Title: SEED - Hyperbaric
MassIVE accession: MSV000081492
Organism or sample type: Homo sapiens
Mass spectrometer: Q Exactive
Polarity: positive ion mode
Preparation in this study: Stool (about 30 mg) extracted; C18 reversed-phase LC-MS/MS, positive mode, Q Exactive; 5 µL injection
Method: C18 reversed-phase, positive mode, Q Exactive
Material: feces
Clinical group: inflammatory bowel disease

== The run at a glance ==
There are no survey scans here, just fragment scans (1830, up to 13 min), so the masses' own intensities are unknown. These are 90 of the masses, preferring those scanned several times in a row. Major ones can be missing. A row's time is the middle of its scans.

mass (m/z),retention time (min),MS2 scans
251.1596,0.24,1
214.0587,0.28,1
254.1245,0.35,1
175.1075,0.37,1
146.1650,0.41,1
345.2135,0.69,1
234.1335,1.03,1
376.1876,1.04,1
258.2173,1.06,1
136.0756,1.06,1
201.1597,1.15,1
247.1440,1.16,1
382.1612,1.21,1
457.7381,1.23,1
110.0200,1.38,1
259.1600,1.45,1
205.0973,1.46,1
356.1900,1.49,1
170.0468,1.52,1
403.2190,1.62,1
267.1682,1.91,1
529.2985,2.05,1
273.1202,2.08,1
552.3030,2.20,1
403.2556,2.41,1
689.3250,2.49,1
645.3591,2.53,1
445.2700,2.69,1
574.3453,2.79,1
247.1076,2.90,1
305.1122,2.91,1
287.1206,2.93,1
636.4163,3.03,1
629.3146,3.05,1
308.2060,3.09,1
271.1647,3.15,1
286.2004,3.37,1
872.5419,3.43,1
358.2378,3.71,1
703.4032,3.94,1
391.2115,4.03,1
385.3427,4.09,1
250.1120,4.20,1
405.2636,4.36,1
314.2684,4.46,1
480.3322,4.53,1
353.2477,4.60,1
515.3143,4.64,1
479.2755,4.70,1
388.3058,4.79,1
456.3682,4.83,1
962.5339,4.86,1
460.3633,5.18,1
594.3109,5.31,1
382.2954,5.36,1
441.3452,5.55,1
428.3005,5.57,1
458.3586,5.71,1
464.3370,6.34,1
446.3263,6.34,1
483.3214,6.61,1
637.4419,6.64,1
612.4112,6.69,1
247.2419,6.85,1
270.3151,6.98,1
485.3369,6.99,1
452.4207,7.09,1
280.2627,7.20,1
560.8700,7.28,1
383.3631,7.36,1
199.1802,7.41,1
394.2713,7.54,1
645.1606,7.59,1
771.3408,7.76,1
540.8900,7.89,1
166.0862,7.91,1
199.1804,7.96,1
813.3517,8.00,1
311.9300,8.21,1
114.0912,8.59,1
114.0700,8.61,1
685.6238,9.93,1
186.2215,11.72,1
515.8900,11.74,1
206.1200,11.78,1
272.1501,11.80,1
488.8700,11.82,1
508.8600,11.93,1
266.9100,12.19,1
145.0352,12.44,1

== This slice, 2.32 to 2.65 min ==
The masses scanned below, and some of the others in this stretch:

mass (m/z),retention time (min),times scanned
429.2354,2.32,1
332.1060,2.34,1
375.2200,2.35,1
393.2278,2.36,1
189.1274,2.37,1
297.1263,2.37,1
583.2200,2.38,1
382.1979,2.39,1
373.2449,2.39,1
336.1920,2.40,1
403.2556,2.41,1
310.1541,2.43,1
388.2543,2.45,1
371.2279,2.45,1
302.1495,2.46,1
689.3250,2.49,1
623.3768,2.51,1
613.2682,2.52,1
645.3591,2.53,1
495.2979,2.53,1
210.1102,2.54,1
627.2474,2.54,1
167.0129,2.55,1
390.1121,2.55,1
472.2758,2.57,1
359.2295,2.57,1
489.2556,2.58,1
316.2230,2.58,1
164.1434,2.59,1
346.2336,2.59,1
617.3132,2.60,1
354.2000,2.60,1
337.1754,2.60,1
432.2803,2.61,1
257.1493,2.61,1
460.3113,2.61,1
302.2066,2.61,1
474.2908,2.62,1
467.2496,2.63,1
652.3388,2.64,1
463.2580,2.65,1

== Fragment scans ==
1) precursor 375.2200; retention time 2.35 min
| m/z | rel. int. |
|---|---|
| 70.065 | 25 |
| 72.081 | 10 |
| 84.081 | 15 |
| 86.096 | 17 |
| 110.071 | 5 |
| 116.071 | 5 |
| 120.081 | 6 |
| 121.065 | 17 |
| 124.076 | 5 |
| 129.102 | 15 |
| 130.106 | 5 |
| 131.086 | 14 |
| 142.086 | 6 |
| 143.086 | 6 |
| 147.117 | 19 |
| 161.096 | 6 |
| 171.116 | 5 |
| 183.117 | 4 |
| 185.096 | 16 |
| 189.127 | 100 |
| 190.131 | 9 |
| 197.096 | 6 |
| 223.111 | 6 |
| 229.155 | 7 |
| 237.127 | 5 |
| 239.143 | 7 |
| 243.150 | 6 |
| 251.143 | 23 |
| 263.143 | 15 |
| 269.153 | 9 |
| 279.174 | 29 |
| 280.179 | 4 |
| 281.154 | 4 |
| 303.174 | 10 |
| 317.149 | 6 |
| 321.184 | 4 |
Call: By mass alone: 147.117 C11H15+, 143.086 C11H11+, 142.086 C7H12NO2+, 131.086 C10H11+, 129.102 C6H13N2O+, 124.076 C7H10NO+, 121.065 C8H9O+, 120.081 C8H10N+, 86.096 C5H12N+, 84.081 C5H10N+, 72.081 C4H10N+, 70.065 C4H8N+. Possible markers: 86.096 (leucine or isoleucine immonium), 70.065 (proline immonium).

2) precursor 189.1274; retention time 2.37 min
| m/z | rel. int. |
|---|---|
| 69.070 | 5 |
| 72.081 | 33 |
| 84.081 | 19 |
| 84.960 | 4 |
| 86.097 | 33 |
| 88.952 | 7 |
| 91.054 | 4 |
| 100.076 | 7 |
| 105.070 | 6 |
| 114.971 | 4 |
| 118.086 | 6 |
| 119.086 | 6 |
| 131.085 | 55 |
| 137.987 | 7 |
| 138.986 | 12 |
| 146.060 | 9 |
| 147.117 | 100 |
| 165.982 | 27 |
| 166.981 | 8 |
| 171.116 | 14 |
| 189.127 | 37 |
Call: Precursor loses H2O to 171.116, C2H2O to 147.117. By mass alone: 171.116 C13H15+, 147.117 C11H15+, 131.085 C10H11+, 119.086 C9H11+, 105.070 C8H9+.

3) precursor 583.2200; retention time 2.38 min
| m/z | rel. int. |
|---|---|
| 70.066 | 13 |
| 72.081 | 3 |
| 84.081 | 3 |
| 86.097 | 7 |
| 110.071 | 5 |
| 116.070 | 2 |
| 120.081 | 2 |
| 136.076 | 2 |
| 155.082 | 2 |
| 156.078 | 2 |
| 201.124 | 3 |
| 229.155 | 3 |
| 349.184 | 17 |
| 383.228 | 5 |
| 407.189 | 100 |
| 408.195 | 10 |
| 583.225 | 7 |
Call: Precursor loses C6H8O6 to 407.189. By mass alone: 86.097 C5H12N+, 70.066 C4H8N+.

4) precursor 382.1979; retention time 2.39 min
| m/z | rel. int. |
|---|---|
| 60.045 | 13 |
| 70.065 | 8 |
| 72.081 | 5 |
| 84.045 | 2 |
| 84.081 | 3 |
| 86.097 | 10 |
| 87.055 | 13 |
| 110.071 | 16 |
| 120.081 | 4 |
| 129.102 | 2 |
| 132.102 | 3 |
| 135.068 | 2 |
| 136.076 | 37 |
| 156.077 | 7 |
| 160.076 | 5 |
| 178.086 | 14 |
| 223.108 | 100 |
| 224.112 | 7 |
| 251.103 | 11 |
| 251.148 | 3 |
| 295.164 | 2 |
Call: [M+H]+ of C18H27N3O6; a weak lead is Ser-Tyr-Ile, CCC(C)C(NC(=O)C(Cc1ccc(O)cc1)NC(=O)C(N)CO)C(=O)O or something close to it. Estimated probability 0.52. Likely class: Polypeptides.
Candidates for C18H27N3O6 [M+H]+, with the chance of each: Ser-Tyr-Ile, CCC(C)C(NC(=O)C(Cc1ccc(O)cc1)NC(=O)C(N)CO)C(=O)O, p=18%; Ser-Tyr-Leu, CC(C)CC(NC(=O)C(Cc1ccc(O)cc1)NC(=O)C(N)CO)C(=O)O, p=13%; not listed, p=69%
Annotated peaks: 60.045 C2H6NO+; 70.065 C4H8N+; 72.081 C4H10N+; 86.097 C5H12N+; 87.055 C3H7N2O+; 110.071 C5H8N3+; 136.076 C8H10NO+; 156.077 C6H10N3O2+; 160.076 C10H10NO+; 178.086 C10H12NO2+; 223.108 C11H15N2O3+ loss of C7H13NO3; 251.103 C12H15N2O4+ loss of C6H13NO2

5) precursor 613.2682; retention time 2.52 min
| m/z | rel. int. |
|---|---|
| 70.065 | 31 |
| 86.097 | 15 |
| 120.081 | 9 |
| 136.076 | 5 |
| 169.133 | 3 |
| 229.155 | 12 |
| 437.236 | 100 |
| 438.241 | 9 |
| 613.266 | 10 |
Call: Precursor loses C6H8O6 to 437.236. By mass alone: 136.076 C8H10NO+, 120.081 C8H10N+, 86.097 C5H12N+, 70.065 C4H8N+. Possible markers: 70.065 (proline immonium).

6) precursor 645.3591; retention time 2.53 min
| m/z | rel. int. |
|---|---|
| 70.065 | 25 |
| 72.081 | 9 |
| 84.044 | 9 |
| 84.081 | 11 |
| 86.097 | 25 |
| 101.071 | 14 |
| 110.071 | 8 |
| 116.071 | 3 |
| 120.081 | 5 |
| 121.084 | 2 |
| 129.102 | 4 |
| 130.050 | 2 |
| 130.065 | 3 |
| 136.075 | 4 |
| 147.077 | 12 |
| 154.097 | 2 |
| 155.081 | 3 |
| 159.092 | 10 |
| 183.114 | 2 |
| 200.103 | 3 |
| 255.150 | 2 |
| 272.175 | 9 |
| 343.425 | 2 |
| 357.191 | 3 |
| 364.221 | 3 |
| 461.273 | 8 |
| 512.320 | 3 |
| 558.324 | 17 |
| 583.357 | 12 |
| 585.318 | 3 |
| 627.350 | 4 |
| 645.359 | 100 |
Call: Likely formula C30H50N6O8 ([M+Na]+, ion C30H50N6NaO8+). Another ion of the same compound would help confirm this. Estimated probability 0.89.
Annotated peaks: 70.065 C4H8N+; 72.081 C4H10N+; 84.044 C4H6NO+; 84.081 C5H10N+; 86.097 C5H12N+; 101.071 C4H9N2O+; 110.071 C5H8N3+; 116.071 C5H10NO2+; 120.081 C8H10N+; 129.102 C6H13N2O+; 130.050 C5H8NO3+; 130.065 C9H8N+; 136.075 C8H10NO+; 147.077 C5H11N2O3+; 154.097 C7H12N3O+; 155.081 C7H11N2O2+; 159.092 C10H11N2+; 200.103 C8H14N3O3+; 255.150 C16H19N2O+; 272.175 C16H22N3O+; 583.357 C29H48N6NaO5+ loss of CH2O3; 627.350 C30H48N6NaO7+ loss of H2O; 645.359 C30H50N6NaO8+ (precursor)

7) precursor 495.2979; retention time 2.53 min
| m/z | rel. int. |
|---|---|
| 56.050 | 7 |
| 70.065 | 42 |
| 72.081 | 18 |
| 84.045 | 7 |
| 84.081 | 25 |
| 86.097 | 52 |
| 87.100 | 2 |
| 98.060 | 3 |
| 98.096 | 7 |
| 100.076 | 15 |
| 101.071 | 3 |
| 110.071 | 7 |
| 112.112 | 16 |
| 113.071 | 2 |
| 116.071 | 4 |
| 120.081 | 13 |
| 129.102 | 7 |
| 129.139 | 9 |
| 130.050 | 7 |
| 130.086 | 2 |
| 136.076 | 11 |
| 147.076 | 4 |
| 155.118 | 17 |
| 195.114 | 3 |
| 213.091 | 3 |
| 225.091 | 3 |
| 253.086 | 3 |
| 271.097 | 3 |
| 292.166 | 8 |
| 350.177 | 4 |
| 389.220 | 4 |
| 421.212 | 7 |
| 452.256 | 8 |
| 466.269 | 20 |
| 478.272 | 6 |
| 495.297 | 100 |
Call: Likely formula C28H38N4O4 ([M+H]+, ion C28H39N4O4+). Estimated probability 0.79.
Candidates for C28H38N4O4 [M+H]+, with the chance of each: O=C1CC2NCCCNCCCCN(CCCN1)C(=O)CCc1ccc(O)c(c1)Oc1ccc2cc1 (in silico), p=17%; not listed, p=83%
Annotated peaks: 56.050 C3H6N+; 70.065 C4H8N+; 72.081 C4H10N+; 84.045 C4H6NO+; 84.081 C5H10N+; 86.097 C5H12N+; 98.060 C5H8NO+; 98.096 C6H12N+; 100.076 C5H10NO+; 101.071 C4H9N2O+; 110.071 C5H8N3+; 112.112 C7H14N+; 113.071 C5H9N2O+; 116.071 C5H10NO2+; 120.081 C8H10N+; 129.102 C6H13N2O+; 129.139 C7H17N2+; 130.050 C5H8NO3+; 130.086 C6H12NO2+; 136.076 C8H10NO+; 147.076 C5H11N2O3+; 155.118 C8H15N2O+; 213.091 C14H13O2+; 225.091 C15H13O2+; 253.086 C16H13O3+; 292.166 C15H22N3O3+; 389.220 C20H29N4O4+ loss of C8H10; 421.212 C25H29N2O4+ loss of C3H10N2; 452.256 C26H34N3O4+ loss of C2H5N; 466.269 C27H36N3O4+ loss of CH3N; 478.272 C28H36N3O4+ loss of NH3; 495.297 C28H39N4O4+ (precursor)

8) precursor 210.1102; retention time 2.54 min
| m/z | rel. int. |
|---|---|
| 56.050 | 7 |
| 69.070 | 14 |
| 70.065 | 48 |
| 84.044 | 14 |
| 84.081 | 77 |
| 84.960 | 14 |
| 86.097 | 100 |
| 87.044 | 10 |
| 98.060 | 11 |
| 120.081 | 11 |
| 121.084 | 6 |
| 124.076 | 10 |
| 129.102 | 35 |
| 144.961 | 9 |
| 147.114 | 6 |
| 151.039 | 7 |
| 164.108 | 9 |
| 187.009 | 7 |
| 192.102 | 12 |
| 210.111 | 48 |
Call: Likely formula C9H17NO3 ([M+Na]+, ion C9H17NNaO3+). Estimated probability 0.85. Likely class: Carboxylic acids and derivatives. Another ion of the same compound would help confirm this.
Annotated peaks: 56.050 C3H6N+ loss of C6H11NaO3; 69.070 C5H9+ loss of C4H8NNaO3; 70.065 C4H8N+ loss of C5H9NaO3; 84.044 C4H6NO+ loss of C5H11NaO2; 84.081 C5H10N+ loss of C4H7NaO3; 86.097 C5H12N+ loss of C4H5NaO3; 87.044 C4H7O2+ loss of C5H10NNaO; 98.060 C5H8NO+ loss of C4H9NaO2; 120.081 C8H10N+; 124.076 C7H10NO+; 210.111 C9H17NNaO3+ (precursor)

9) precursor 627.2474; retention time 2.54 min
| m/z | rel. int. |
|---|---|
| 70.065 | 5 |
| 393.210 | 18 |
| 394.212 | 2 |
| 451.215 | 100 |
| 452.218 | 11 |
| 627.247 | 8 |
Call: Likely formula C24H44O17 ([M+Na]+, ion C24H44NaO17+). Another ion of the same compound would help confirm this. Estimated probability 0.83.
Annotated peaks: 393.210 C16H34NaO9+; 451.215 C18H36NaO11+ loss of C6H8O6; 627.247 C24H44NaO17+ (precursor)

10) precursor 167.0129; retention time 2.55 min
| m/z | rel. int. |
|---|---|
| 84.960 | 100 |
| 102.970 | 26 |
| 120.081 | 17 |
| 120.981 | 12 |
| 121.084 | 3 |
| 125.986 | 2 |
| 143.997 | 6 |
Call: Likely calcium adduct ion: CaC5H7N2O2+. Estimated probability 0.86.

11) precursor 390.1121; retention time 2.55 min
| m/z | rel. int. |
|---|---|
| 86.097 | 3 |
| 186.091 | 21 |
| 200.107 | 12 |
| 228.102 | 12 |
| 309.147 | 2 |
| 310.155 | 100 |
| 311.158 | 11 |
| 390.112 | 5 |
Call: Likely formula C18H19N3O5S ([M+H]+, ion C18H20N3O5S+). Estimated probability 0.79. Likely class: Indoles and derivatives.
Candidates for C18H19N3O5S [M+H]+, with the chance of each: Cc1nccn1CC1CCc2c(c3cccc(OS(=O)(=O)O)c3n2C)C1=O, p=46%; Cc1nccn1CC1CCc2c(c3ccc(OS(=O)(=O)O)cc3n2C)C1=O, p=13%; not listed, p=41%
Annotated peaks: 186.091 C12H12NO+; 200.107 C13H14NO+ loss of C5H6N2O4S; 310.155 C18H20N3O2+ loss of SO3; 390.112 C18H20N3O5S+ (precursor)

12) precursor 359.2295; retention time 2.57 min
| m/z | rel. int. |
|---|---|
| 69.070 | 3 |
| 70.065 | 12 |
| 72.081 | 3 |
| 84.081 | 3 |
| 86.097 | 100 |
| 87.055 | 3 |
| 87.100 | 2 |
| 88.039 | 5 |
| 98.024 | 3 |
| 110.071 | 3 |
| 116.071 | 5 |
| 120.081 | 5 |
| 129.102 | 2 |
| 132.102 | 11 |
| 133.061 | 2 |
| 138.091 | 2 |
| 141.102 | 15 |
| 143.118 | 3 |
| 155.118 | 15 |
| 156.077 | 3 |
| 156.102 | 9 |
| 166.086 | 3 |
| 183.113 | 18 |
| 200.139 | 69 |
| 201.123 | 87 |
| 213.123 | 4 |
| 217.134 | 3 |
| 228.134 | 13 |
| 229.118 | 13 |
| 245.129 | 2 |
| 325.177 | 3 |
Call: [M+H]+ of C16H30N4O5; a weak lead is Asn-Leu-Ile, CCC(C)C(NC(=O)C(CC(C)C)NC(=O)C(N)CC(N)=O)C(=O)O or something close to it. Estimated probability 0.52. Likely class: Polypeptides.
Annotated peaks: 70.065 C4H8N+; 86.097 C5H12N+; 88.039 C3H6NO2+; 116.071 C5H10NO2+; 120.081 C8H10N+; 132.102 C6H14NO2+; 141.102 C7H13N2O+; 155.118 C8H15N2O+; 156.102 C8H14NO2+; 183.113 C9H15N2O2+ loss of C7H16N2O3; 200.139 C9H18N3O2+ loss of C7H13NO3; 201.123 C9H17N2O3+ loss of C7H14N2O2; 213.123 C10H17N2O3+ loss of C6H14N2O2; 228.134 C10H18N3O3+ loss of C6H13NO2; 229.118 C10H17N2O4+ loss of C6H14N2O

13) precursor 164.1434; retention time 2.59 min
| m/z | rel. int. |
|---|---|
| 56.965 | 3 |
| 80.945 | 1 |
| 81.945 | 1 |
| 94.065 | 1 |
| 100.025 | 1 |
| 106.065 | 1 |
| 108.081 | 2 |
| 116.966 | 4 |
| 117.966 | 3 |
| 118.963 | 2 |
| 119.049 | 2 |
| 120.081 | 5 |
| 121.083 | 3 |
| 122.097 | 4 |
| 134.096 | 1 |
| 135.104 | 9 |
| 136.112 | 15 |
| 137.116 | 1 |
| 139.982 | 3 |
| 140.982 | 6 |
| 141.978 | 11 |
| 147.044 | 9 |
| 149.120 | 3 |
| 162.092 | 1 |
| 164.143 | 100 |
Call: Best ion formula, uncertain: C11H18N+. The call may need more than this one scan.

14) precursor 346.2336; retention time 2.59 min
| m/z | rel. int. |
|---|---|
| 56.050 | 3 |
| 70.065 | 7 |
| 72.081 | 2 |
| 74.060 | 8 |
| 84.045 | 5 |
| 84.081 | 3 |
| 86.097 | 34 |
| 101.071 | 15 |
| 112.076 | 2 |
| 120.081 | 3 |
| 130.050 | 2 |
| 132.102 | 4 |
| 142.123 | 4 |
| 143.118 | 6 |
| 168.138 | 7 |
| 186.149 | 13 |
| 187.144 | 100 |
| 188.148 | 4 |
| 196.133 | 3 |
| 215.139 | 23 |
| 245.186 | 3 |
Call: Likely formula C16H31N3O5 ([M+H]+, ion C16H32N3O5+). Estimated probability 0.97. Likely class: Polypeptides.
Candidates for C16H31N3O5 [M+H]+, with the chance of each: Thr-Ile-Ile, CCC(C)C(NC(=O)C(NC(=O)C(N)C(C)O)C(C)CC)C(=O)O, p=13%; Thr-Ile-Leu, CCC(C)C(NC(=O)C(N)C(C)O)C(=O)NC(CC(C)C)C(=O)O, p=7%; Thr-Leu-Ile, CCC(C)C(NC(=O)C(CC(C)C)NC(=O)C(N)C(C)O)C(=O)O, p=5%; not listed, p=75%
Annotated peaks: 70.065 C4H8N+; 74.060 C3H8NO+; 84.045 C4H6NO+; 86.097 C5H12N+; 101.071 C4H9N2O+; 142.123 C8H16NO+; 143.118 C7H15N2O+; 168.138 C10H18NO+ loss of C6H14N2O4; 186.149 C10H20NO2+ loss of C6H12N2O3; 187.144 C9H19N2O2+ loss of C7H13NO3; 215.139 C10H19N2O3+ loss of C6H13NO2

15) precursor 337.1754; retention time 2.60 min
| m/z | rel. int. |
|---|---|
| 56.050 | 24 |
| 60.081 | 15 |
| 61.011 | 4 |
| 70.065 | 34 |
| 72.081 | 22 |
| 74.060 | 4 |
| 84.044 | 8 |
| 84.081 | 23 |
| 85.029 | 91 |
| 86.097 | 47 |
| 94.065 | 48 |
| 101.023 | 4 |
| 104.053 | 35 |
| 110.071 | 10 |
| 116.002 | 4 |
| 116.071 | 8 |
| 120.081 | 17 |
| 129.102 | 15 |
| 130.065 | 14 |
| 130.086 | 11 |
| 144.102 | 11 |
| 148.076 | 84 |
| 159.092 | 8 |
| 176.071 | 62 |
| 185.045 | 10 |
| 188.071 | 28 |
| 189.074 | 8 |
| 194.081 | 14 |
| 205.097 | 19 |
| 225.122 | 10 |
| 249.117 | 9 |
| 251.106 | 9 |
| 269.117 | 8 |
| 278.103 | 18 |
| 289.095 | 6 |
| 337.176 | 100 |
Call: Best ion formula, uncertain: C17H25N2O5+. Estimated probability 0.52.
Annotated peaks: 56.050 C3H6N+; 60.081 C3H10N+; 70.065 C4H8N+; 72.081 C4H10N+; 74.060 C3H8NO+; 84.044 C4H6NO+; 84.081 C5H10N+; 85.029 C4H5O2+; 86.097 C5H12N+; 94.065 C6H8N+; 101.023 C4H5O3+; 116.071 C5H10NO2+; 120.081 C8H10N+; 129.102 C6H13N2O+; 130.065 C9H8N+; 130.086 C6H12NO2+; 144.102 C7H14NO2+ loss of C10H11NO3; 148.076 C9H10NO+ loss of C8H15NO4; 159.092 C10H11N2+ loss of C7H14O5; 176.071 C10H10NO2+ loss of C7H15NO3; 185.045 C8H9O5+ loss of C9H16N2; 188.071 C11H10NO2+ loss of C6H15NO3; 194.081 C10H12NO3+ loss of C7H13NO2; 205.097 C11H13N2O2+ loss of C6H12O3; 278.103 C14H16NO5+ loss of C3H9N; 337.176 C17H25N2O5+ (precursor)

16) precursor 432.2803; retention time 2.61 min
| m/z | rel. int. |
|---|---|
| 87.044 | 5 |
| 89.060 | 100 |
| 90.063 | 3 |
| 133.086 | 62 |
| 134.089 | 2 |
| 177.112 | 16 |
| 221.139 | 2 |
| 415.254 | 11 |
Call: Likely Nonaethylene glycol, OCCOCCOCCOCCOCCOCCOCCOCCOCCO (C18H38O10, [M+NH4]+). Estimated probability 0.88. Likely class: Organooxygen compounds.
Candidates for C18H38O10 [M+NH4]+, with the chance of each: Nonaethylene glycol, OCCOCCOCCOCCOCCOCCOCCOCCOCCO, p=88%; not listed, p=12%
Annotated peaks: 87.044 C4H7O2+; 89.060 C4H9O2+; 133.086 C6H13O3+; 177.112 C8H17O4+; 415.254 C18H39O10+ loss of NH3

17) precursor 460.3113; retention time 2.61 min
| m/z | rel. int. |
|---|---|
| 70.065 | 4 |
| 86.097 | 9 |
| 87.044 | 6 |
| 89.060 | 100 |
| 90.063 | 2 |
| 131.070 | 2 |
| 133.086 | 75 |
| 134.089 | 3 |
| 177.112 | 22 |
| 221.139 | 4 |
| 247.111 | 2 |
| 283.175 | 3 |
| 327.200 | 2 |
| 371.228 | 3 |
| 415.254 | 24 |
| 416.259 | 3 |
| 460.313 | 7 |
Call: [M+NH4]+ of C20H42O10; best candidate, uncertain: PEG-10EO, CCOCCOCCOCCOCCOCCOCCOCCOCCOCCO. Estimated probability 0.54. Likely class: Organooxygen compounds.
Candidates for C20H42O10 [M+NH4]+, with the chance of each: PEG-10EO, CCOCCOCCOCCOCCOCCOCCOCCOCCOCCO, p=54%; not listed, p=46%
Annotated peaks: 87.044 C4H7O2+; 89.060 C4H9O2+; 133.086 C6H13O3+; 177.112 C8H17O4+; 221.139 C10H21O5+; 415.254 C18H39O10+ loss of C2H7N; 460.313 C20H46NO10+ (precursor)

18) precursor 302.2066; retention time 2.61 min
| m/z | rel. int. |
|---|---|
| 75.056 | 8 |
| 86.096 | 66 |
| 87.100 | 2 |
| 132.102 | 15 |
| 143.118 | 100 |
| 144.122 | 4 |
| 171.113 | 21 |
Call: Likely formula C14H27N3O4 ([M+H]+, ion C14H28N3O4+). Estimated probability 0.99.
Candidates for C14H27N3O4 [M+H]+, with the chance of each: Gly-Ile-Ile, CCC(C)C(NC(=O)C(NC(=O)CN)C(C)CC)C(=O)O, p=17%; Gly-Leu-Ile, CCC(C)C(NC(=O)C(CC(C)C)NC(=O)CN)C(=O)O, p=5%; Gly-Ile-Leu, CCC(C)C(NC(=O)CN)C(=O)NC(CC(C)C)C(=O)O, p=4%; not listed, p=74%
Annotated peaks: 75.056 C2H7N2O+; 86.096 C5H12N+; 132.102 C6H14NO2+ loss of C8H14N2O2; 143.118 C7H15N2O+ loss of C7H13NO3; 171.113 C8H15N2O2+ loss of C6H13NO2

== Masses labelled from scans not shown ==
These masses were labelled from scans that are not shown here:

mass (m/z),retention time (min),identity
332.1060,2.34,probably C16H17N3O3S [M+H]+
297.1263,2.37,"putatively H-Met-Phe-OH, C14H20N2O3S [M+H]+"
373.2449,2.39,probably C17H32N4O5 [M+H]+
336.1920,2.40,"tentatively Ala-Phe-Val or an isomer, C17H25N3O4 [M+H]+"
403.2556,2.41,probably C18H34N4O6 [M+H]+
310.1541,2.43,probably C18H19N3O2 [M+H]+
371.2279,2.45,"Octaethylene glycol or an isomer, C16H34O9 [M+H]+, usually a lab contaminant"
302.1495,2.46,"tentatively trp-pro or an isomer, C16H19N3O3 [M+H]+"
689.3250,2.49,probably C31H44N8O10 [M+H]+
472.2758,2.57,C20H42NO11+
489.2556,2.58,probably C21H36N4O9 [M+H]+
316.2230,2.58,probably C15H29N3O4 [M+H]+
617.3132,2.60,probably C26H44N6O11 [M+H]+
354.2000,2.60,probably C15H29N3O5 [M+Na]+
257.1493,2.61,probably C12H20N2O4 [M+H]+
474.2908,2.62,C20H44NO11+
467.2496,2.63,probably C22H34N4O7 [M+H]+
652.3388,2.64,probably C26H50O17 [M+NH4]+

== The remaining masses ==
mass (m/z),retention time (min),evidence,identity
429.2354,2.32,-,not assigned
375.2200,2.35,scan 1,not assigned
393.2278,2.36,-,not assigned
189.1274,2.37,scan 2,not assigned
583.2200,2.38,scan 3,not assigned
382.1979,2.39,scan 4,"tentatively Ser-Tyr-Ile or an isomer, C18H27N3O6 [M+H]+"
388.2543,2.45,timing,"probably [M+NH4]+ of the molecule that gives 371.2279 (Octaethylene glycol or an isomer), usually a lab contaminant"
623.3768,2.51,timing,probably [M+H]+ of the molecule that gives 645.3591 (C30H50N6O8)
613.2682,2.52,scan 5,not assigned
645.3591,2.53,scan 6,probably C30H50N6O8 [M+Na]+
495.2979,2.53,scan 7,probably C28H38N4O4 [M+H]+
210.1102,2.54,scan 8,probably C9H17NO3 [M+Na]+
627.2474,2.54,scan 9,probably C24H44O17 [M+Na]+
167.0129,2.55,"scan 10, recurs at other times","probably a calcium adduct ion (perhaps background, or a peak's tail)"
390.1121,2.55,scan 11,probably C18H19N3O5S [M+H]+
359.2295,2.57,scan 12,"tentatively Asn-Leu-Ile or an isomer, C16H30N4O5 [M+H]+"
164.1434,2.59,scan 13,tentatively C11H18N+
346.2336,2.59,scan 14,probably C16H31N3O5 [M+H]+
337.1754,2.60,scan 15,tentatively C17H25N2O5+
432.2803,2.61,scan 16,"likely Nonaethylene glycol, C18H38O10 [M+NH4]+, usually a lab contaminant"
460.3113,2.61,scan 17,"tentatively PEG-10EO, C20H42O10 [M+NH4]+, usually a lab contaminant"
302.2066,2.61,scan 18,probably C14H27N3O4 [M+H]+
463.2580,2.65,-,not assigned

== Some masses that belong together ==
- At 2.45 min, 2 masses probably come from one molecule, Octaethylene glycol or an isomer (C16H34O9), usually a lab contaminant: 371.2279 [M+H]+ and 388.2543 [M+NH4]+.
- At 2.53 min, 2 masses probably come from one molecule, C30H50N6O8: 645.3591 [M+Na]+ and 623.3768 [M+H]+.